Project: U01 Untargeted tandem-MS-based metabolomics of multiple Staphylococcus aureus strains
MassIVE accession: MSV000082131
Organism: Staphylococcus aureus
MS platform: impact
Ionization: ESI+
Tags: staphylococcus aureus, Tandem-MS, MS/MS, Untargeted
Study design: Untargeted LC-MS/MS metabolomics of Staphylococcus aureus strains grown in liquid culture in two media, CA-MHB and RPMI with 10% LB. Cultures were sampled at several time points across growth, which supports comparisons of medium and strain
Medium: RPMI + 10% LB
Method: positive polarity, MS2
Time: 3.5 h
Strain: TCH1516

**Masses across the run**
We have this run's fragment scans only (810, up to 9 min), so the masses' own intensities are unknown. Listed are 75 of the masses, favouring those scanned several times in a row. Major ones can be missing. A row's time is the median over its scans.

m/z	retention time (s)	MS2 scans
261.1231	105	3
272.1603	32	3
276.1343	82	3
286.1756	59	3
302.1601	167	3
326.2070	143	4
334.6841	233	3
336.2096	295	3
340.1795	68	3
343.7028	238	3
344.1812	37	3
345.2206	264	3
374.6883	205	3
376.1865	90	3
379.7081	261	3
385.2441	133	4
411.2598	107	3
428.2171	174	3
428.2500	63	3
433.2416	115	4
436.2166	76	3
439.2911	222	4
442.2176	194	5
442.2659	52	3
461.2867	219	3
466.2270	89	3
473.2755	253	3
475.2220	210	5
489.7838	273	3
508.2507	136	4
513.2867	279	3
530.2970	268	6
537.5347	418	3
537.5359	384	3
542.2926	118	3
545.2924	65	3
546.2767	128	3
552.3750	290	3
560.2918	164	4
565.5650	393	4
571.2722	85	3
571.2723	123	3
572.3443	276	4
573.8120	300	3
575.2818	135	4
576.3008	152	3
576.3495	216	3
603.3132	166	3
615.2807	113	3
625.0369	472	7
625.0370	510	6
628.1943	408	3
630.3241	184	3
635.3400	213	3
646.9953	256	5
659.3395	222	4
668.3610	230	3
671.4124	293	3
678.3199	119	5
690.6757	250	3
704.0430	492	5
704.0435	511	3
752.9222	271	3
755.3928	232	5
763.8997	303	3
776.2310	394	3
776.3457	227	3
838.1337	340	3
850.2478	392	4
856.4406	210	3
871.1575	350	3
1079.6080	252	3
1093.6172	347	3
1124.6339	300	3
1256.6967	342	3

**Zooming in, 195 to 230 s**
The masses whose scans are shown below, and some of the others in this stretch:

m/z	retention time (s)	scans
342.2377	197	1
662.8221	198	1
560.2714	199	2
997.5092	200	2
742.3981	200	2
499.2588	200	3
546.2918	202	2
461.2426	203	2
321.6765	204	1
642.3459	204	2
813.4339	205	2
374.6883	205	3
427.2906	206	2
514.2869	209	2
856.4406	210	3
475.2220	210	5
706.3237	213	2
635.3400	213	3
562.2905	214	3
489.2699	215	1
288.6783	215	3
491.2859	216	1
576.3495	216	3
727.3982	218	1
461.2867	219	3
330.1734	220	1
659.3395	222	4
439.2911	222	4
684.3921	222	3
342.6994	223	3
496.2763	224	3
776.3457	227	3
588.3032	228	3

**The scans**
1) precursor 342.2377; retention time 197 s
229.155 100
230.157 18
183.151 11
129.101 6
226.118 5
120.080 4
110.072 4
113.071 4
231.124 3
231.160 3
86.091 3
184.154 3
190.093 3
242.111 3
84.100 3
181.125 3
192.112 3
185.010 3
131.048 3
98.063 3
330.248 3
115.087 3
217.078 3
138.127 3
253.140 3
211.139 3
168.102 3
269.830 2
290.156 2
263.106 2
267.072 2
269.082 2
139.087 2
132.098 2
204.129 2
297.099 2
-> [M+H]+ of C17H31N3O4; probably diprotin A, CCC(C)C(N)C(=O)N1CCCC1C(=O)NC(C(=O)O)C(C)CC or a near isomer.
Fragment ions: 120.080 = C8H10N+ | 129.101 = C6H13N2O+ | 226.118 = C10H16N3O3+ | 229.155 = C11H21N2O3+
Candidates for C17H31N3O4 [M+H]+, with the chance of each: diprotin A, CCC(C)C(N)C(=O)N1CCCC1C(=O)NC(C(=O)O)C(C)CC 37% | Ile-Pro-Leu, CCC(C)C(N)C(=O)N1CCCC1C(=O)NC(CC(C)C)C(=O)O 6% | Leu-Pro-Ile, CCC(C)C(NC(=O)C1CCCN1C(=O)C(N)CC(C)C)C(=O)O 5% | none of these 52%

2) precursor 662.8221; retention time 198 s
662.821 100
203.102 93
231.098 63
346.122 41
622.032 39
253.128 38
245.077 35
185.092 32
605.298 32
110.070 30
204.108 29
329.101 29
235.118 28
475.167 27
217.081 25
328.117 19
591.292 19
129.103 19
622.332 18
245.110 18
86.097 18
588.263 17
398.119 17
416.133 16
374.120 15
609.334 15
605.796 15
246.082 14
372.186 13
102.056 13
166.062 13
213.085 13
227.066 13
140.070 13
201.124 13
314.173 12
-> Small ions: 129.103 C6H13N2O+, 102.056 C4H8NO2+, 86.097 C5H12N+.

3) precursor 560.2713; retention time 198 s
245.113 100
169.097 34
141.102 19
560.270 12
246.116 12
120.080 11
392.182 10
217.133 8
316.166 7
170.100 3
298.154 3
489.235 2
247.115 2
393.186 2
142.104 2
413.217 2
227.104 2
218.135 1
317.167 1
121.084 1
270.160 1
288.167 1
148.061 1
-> [M+H]+ of C27H37N5O8; probably CC(N)C(=O)N1CCCC1C(=O)NC(Cc1ccccc1)C(=O)N1CCCC1C(=O)NC(CCC(=O)O)C(=O)O or a near isomer. Likely class: Polypeptides.
Fragment ions: 120.080 = C8H10N+ | 141.102 = C7H13N2O+ | 169.097 = C8H13N2O2+ | 217.133 = C13H17N2O+ | 245.113 = C10H17N2O5+ | 560.270 = C27H38N5O8+ precursor

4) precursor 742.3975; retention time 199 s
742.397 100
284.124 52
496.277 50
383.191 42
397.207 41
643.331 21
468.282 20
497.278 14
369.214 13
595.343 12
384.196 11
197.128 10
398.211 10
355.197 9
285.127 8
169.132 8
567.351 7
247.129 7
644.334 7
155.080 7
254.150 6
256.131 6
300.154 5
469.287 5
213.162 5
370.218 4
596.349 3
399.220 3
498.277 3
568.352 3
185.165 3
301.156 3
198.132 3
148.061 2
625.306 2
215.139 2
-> [M+H]+ of C33H55N7O12; a weak lead is CCC(C)C(NC(=O)C(CCC(=O)O)NC(=O)CNC(=O)C1CCCN1C(=O)C(N)C(C)C)C(=O)NC(C(=O)NC(CCC(=O)O)C(=O)O)C(C)C or something close to it.
Fragment ions: 155.080 = C7H11N2O2+ | 169.132 = C9H17N2O+ | 185.165 = C10H21N2O+ | 197.128 = C10H17N2O2+ | 213.162 = C16H21+ | 215.139 = C10H19N2O3+ | 254.150 = C12H20N3O3+ | 625.306 = C29H45N4O11+ | 643.331 = C28H47N6O11+ | 742.397 = C33H56N7O12+ precursor

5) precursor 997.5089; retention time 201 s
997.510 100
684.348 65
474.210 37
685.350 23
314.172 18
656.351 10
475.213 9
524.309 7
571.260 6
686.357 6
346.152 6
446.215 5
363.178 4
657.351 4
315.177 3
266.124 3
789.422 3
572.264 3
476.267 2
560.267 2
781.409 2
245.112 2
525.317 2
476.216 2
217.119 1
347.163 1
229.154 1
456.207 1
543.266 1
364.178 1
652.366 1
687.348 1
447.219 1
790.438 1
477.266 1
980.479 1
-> Ion C46H69N12O13+, likely [M+H]+ of C46H68N12O13; structure open.
Candidates for C46H68N12O13 [M+H]+, with the chance of each: CC(C)CC(NC(=O)C1CCCN1C(=O)C(CCC(N)=O)NC(=O)C(Cc1cnc[nH]1)NC(=O)C1CCCN1C(=O)C1CCC(=O)N1)C(=O)N1CCCC1C(=O)N1CCCC1C(=O)NC(C(=O)O)C(C)O (in silico) 8% | CCC(C)C(NC(=O)C1CCCN1C(=O)C(CCC(N)=O)NC(=O)C(Cc1cnc[nH]1)NC(=O)C1CCCN1C(=O)C1CCC(=O)N1)C(=O)N1CCCC1C(=O)N1CCCC1C(=O)NC(C(=O)O)C(C)O (in silico) 3% | none of these 89%

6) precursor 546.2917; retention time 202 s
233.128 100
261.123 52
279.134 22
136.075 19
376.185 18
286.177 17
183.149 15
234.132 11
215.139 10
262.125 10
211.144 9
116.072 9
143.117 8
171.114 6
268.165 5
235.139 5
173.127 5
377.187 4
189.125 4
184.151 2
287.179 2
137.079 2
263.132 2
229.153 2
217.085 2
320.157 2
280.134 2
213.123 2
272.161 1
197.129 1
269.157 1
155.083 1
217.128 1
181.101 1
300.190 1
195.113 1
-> [M+H]+ of C27H39N5O7; a weak lead is CC(N)C(=O)NC(C(=O)N1CCCC1C(=O)NC(Cc1ccc(O)cc1)C(=O)N1CCCC1C(=O)O)C(C)C or something close to it.
Fragment ions: 136.075 = C8H10NO+ | 143.117 = C7H15N2O+ | 173.127 = C8H17N2O2+ | 183.149 = C10H19N2O+ | 211.144 = C11H19N2O2+ | 215.139 = C10H19N2O3+ | 233.128 = C13H17N2O2+ | 235.139 = C8H19N4O4+ | 261.123 = C14H17N2O3+ | 268.165 = C13H22N3O3+ | 279.134 = C14H19N2O4+ | 376.185 = C19H26N3O5+

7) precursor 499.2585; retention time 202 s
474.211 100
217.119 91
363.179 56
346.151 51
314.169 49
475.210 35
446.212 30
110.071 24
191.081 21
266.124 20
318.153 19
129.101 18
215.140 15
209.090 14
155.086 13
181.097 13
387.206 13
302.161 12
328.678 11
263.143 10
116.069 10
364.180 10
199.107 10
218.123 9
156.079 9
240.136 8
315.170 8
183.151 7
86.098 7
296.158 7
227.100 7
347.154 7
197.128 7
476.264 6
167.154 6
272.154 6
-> Small ions: 167.154 C10H19N2+, 155.086 C12H11+, 116.069 C5H10NO2+.

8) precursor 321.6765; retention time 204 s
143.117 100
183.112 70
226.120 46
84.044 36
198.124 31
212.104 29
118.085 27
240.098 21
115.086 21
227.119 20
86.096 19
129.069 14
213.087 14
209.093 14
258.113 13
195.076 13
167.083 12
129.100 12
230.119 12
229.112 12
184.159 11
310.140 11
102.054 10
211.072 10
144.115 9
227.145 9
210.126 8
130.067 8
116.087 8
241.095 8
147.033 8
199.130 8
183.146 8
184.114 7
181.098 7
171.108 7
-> Small ions: 118.085 C5H12NO2+, 115.086 C5H11N2O+, 102.054 C4H8NO2+, 86.096 C5H12N+, 84.044 C4H6NO+.

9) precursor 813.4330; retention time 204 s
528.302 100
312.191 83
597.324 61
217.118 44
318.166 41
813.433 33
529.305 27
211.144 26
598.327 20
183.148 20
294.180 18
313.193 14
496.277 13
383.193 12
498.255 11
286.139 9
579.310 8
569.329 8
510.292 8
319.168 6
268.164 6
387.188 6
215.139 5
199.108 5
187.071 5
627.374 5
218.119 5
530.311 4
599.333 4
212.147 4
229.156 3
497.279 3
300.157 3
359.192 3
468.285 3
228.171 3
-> Ion C36H61N8O13+, likely [M+H]+ of C36H60N8O13; structure open.
Fragment ions: 183.148 = C10H19N2O+ | 199.108 = C9H15N2O3+ | 211.144 = C11H19N2O2+ | 215.139 = C10H19N2O3+ | 268.164 = C13H22N3O3+ | 294.180 = C15H24N3O3+ | 813.433 = C36H61N8O13+ precursor

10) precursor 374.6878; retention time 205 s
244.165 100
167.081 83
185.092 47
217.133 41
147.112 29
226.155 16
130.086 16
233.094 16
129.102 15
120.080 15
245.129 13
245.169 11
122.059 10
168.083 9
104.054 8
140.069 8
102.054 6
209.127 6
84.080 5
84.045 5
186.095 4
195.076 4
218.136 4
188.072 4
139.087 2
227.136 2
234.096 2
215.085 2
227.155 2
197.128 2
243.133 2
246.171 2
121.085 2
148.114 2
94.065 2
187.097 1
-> Small ions: 102.054 C4H8NO2+, 84.080 C5H10N+, 84.045 C4H6NO+.

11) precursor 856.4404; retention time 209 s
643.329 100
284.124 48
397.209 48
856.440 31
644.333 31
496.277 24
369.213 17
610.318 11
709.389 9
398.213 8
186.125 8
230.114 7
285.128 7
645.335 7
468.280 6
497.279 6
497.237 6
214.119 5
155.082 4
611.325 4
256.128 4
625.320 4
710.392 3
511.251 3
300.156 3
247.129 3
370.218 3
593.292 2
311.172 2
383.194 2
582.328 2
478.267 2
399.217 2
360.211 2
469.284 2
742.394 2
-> Ion C37H62N9O14+, likely [M+H]+ of C37H61N9O14; structure open.
Fragment ions: 214.119 = C9H16N3O3+ | 856.440 = C37H62N9O14+ precursor
Candidates for C37H61N9O14 [M+H]+, with the chance of each: CCC(C)C(NC(=O)C(CCC(=O)O)NC(=O)CNC(=O)C1CCCN1C(=O)C(NC(=O)C(N)CC(N)=O)C(C)C)C(=O)NC(C(=O)NC(CCC(=O)O)C(=O)O)C(C)C (in silico) 7% | CC(C)CC(NC(=O)C(CCC(=O)O)NC(=O)CNC(=O)C1CCCN1C(=O)C(NC(=O)C(N)CC(N)=O)C(C)C)C(=O)NC(C(=O)NC(CCC(=O)O)C(=O)O)C(C)C (in silico) 4% | none of these 89%

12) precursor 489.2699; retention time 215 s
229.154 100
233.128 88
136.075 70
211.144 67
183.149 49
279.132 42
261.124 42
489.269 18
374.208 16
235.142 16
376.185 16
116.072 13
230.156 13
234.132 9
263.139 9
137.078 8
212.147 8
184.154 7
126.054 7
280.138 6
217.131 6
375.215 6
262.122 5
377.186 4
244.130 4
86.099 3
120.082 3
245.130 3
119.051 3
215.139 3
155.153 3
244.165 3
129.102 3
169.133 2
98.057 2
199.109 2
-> [M+H]+ of C25H36N4O6; a weak lead is CC(C)CC(N)C(=O)N1CCCC1C(=O)NC(Cc1ccc(O)cc1)C(=O)N1CCCC1C(=O)O or something close to it.
Fragment ions: 126.054 = C6H8NO2+ | 136.075 = C8H10NO+ | 183.149 = C10H19N2O+ | 211.144 = C11H19N2O2+ | 217.131 = C13H17N2O+ | 229.154 = C11H21N2O3+ | 233.128 = C13H17N2O2+ | 235.142 = C13H19N2O2+ | 262.122 = C18H16NO+ | 263.139 = C14H19N2O3+ | 279.132 = C14H19N2O4+ | 376.185 = C19H26N3O5+ | 489.269 = C25H37N4O6+ precursor
Candidates for C25H36N4O6 [M+H]+, with the chance of each: CC(C)CC(N)C(=O)N1CCCC1C(=O)NC(Cc1ccc(O)cc1)C(=O)N1CCCC1C(=O)O 34% | CCC(C)C(N)C(=O)N1CCCC1C(=O)NC(Cc1ccc(O)cc1)C(=O)N1CCCC1C(=O)O (in silico) 6% | none of these 60%

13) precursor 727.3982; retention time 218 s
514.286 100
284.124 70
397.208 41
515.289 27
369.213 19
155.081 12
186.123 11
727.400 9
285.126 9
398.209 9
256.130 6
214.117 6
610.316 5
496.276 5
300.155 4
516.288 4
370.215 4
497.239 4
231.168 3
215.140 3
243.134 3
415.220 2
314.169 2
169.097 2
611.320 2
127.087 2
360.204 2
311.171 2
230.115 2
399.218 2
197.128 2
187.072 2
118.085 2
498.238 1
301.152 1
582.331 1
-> Best ion formula, uncertain: C32H55N8O11+.
Fragment ions: 155.081 = C7H11N2O2+ | 186.123 = C8H16N3O2+ | 214.117 = C9H16N3O3+ | 727.400 = C32H55N8O11+ precursor

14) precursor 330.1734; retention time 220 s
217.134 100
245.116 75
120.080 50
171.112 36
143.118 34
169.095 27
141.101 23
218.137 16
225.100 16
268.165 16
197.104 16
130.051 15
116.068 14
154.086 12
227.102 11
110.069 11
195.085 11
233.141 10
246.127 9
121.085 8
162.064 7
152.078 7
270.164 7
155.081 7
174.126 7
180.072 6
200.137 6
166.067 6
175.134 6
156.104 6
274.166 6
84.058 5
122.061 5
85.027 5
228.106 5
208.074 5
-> Small ions: 122.061 C7H8NO+, 120.080 C8H10N+.

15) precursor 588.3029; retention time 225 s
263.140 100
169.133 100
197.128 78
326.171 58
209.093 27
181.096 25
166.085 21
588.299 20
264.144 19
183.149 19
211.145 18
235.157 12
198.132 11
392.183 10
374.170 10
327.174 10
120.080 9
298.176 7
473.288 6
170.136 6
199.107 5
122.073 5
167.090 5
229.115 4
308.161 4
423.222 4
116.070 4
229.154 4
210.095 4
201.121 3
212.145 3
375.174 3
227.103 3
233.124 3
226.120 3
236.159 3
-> [M+H]+ of C29H41N5O8; probably CC(C)C(NC(=O)C1CCCN1)C(=O)NC(CCC(=O)O)C(=O)N1CCCC1C(=O)NC(Cc1ccccc1)C(=O)O or a near isomer.
Fragment ions: 120.080 = C8H10N+ | 166.085 = C9H12NO2+ | 169.133 = C9H17N2O+ | 181.096 = C9H13N2O2+ | 183.149 = C10H19N2O+ | 197.128 = C10H17N2O2+ | 199.107 = C9H15N2O3+ | 209.093 = C10H13N2O3+ | 211.145 = C11H19N2O2+ | 374.170 = C19H24N3O5+ | 588.299 = C29H42N5O8+ precursor

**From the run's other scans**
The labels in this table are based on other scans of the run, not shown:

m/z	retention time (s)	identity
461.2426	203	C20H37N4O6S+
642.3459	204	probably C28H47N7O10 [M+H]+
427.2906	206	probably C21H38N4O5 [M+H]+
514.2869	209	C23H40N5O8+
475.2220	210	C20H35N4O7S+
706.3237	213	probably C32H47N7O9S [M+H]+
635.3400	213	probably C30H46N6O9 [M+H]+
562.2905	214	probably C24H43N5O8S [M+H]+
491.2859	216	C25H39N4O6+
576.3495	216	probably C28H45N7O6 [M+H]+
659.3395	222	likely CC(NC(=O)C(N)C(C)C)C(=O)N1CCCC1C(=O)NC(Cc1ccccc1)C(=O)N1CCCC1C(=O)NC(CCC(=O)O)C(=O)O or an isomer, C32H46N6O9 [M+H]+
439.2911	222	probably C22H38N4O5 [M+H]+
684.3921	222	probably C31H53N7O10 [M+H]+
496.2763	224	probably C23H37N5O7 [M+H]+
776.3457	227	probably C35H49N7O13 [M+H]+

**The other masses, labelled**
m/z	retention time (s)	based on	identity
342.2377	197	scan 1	likely diprotin A or an isomer, C17H31N3O4 [M+H]+
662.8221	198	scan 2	unassigned
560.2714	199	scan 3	likely CC(N)C(=O)N1CCCC1C(=O)NC(Cc1ccccc1)C(=O)N1CCCC1C(=O)NC(CCC(=O)O)C(=O)O or an isomer, C27H37N5O8 [M+H]+
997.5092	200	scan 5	probably C46H68N12O13 [M+H]+
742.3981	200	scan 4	tentatively CCC(C)C(NC(=O)C(CCC(=O)O)NC(=O)CNC(=O)C1CCCN1C(=O)C(N)C(C)C)C(=O)NC(C(=O)NC(CCC(=O)O)C(=O)O)C(C)C or an isomer, C33H55N7O12 [M+H]+
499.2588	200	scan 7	unassigned
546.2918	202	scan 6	tentatively CC(N)C(=O)NC(C(=O)N1CCCC1C(=O)NC(Cc1ccc(O)cc1)C(=O)N1CCCC1C(=O)O)C(C)C or an isomer, C27H39N5O7 [M+H]+
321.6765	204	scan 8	unassigned
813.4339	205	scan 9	probably C36H60N8O13 [M+H]+
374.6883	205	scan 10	unassigned
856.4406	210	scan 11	probably C37H61N9O14 [M+H]+
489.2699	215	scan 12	tentatively CC(C)CC(N)C(=O)N1CCCC1C(=O)NC(Cc1ccc(O)cc1)C(=O)N1CCCC1C(=O)O or an isomer, C25H36N4O6 [M+H]+
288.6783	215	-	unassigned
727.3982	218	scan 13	tentatively C32H55N8O11+
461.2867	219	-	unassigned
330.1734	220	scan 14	unassigned
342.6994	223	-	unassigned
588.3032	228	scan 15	likely CC(C)C(NC(=O)C1CCCN1)C(=O)NC(CCC(=O)O)C(=O)N1CCCC1C(=O)NC(Cc1ccccc1)C(=O)O or an isomer, C29H41N5O8 [M+H]+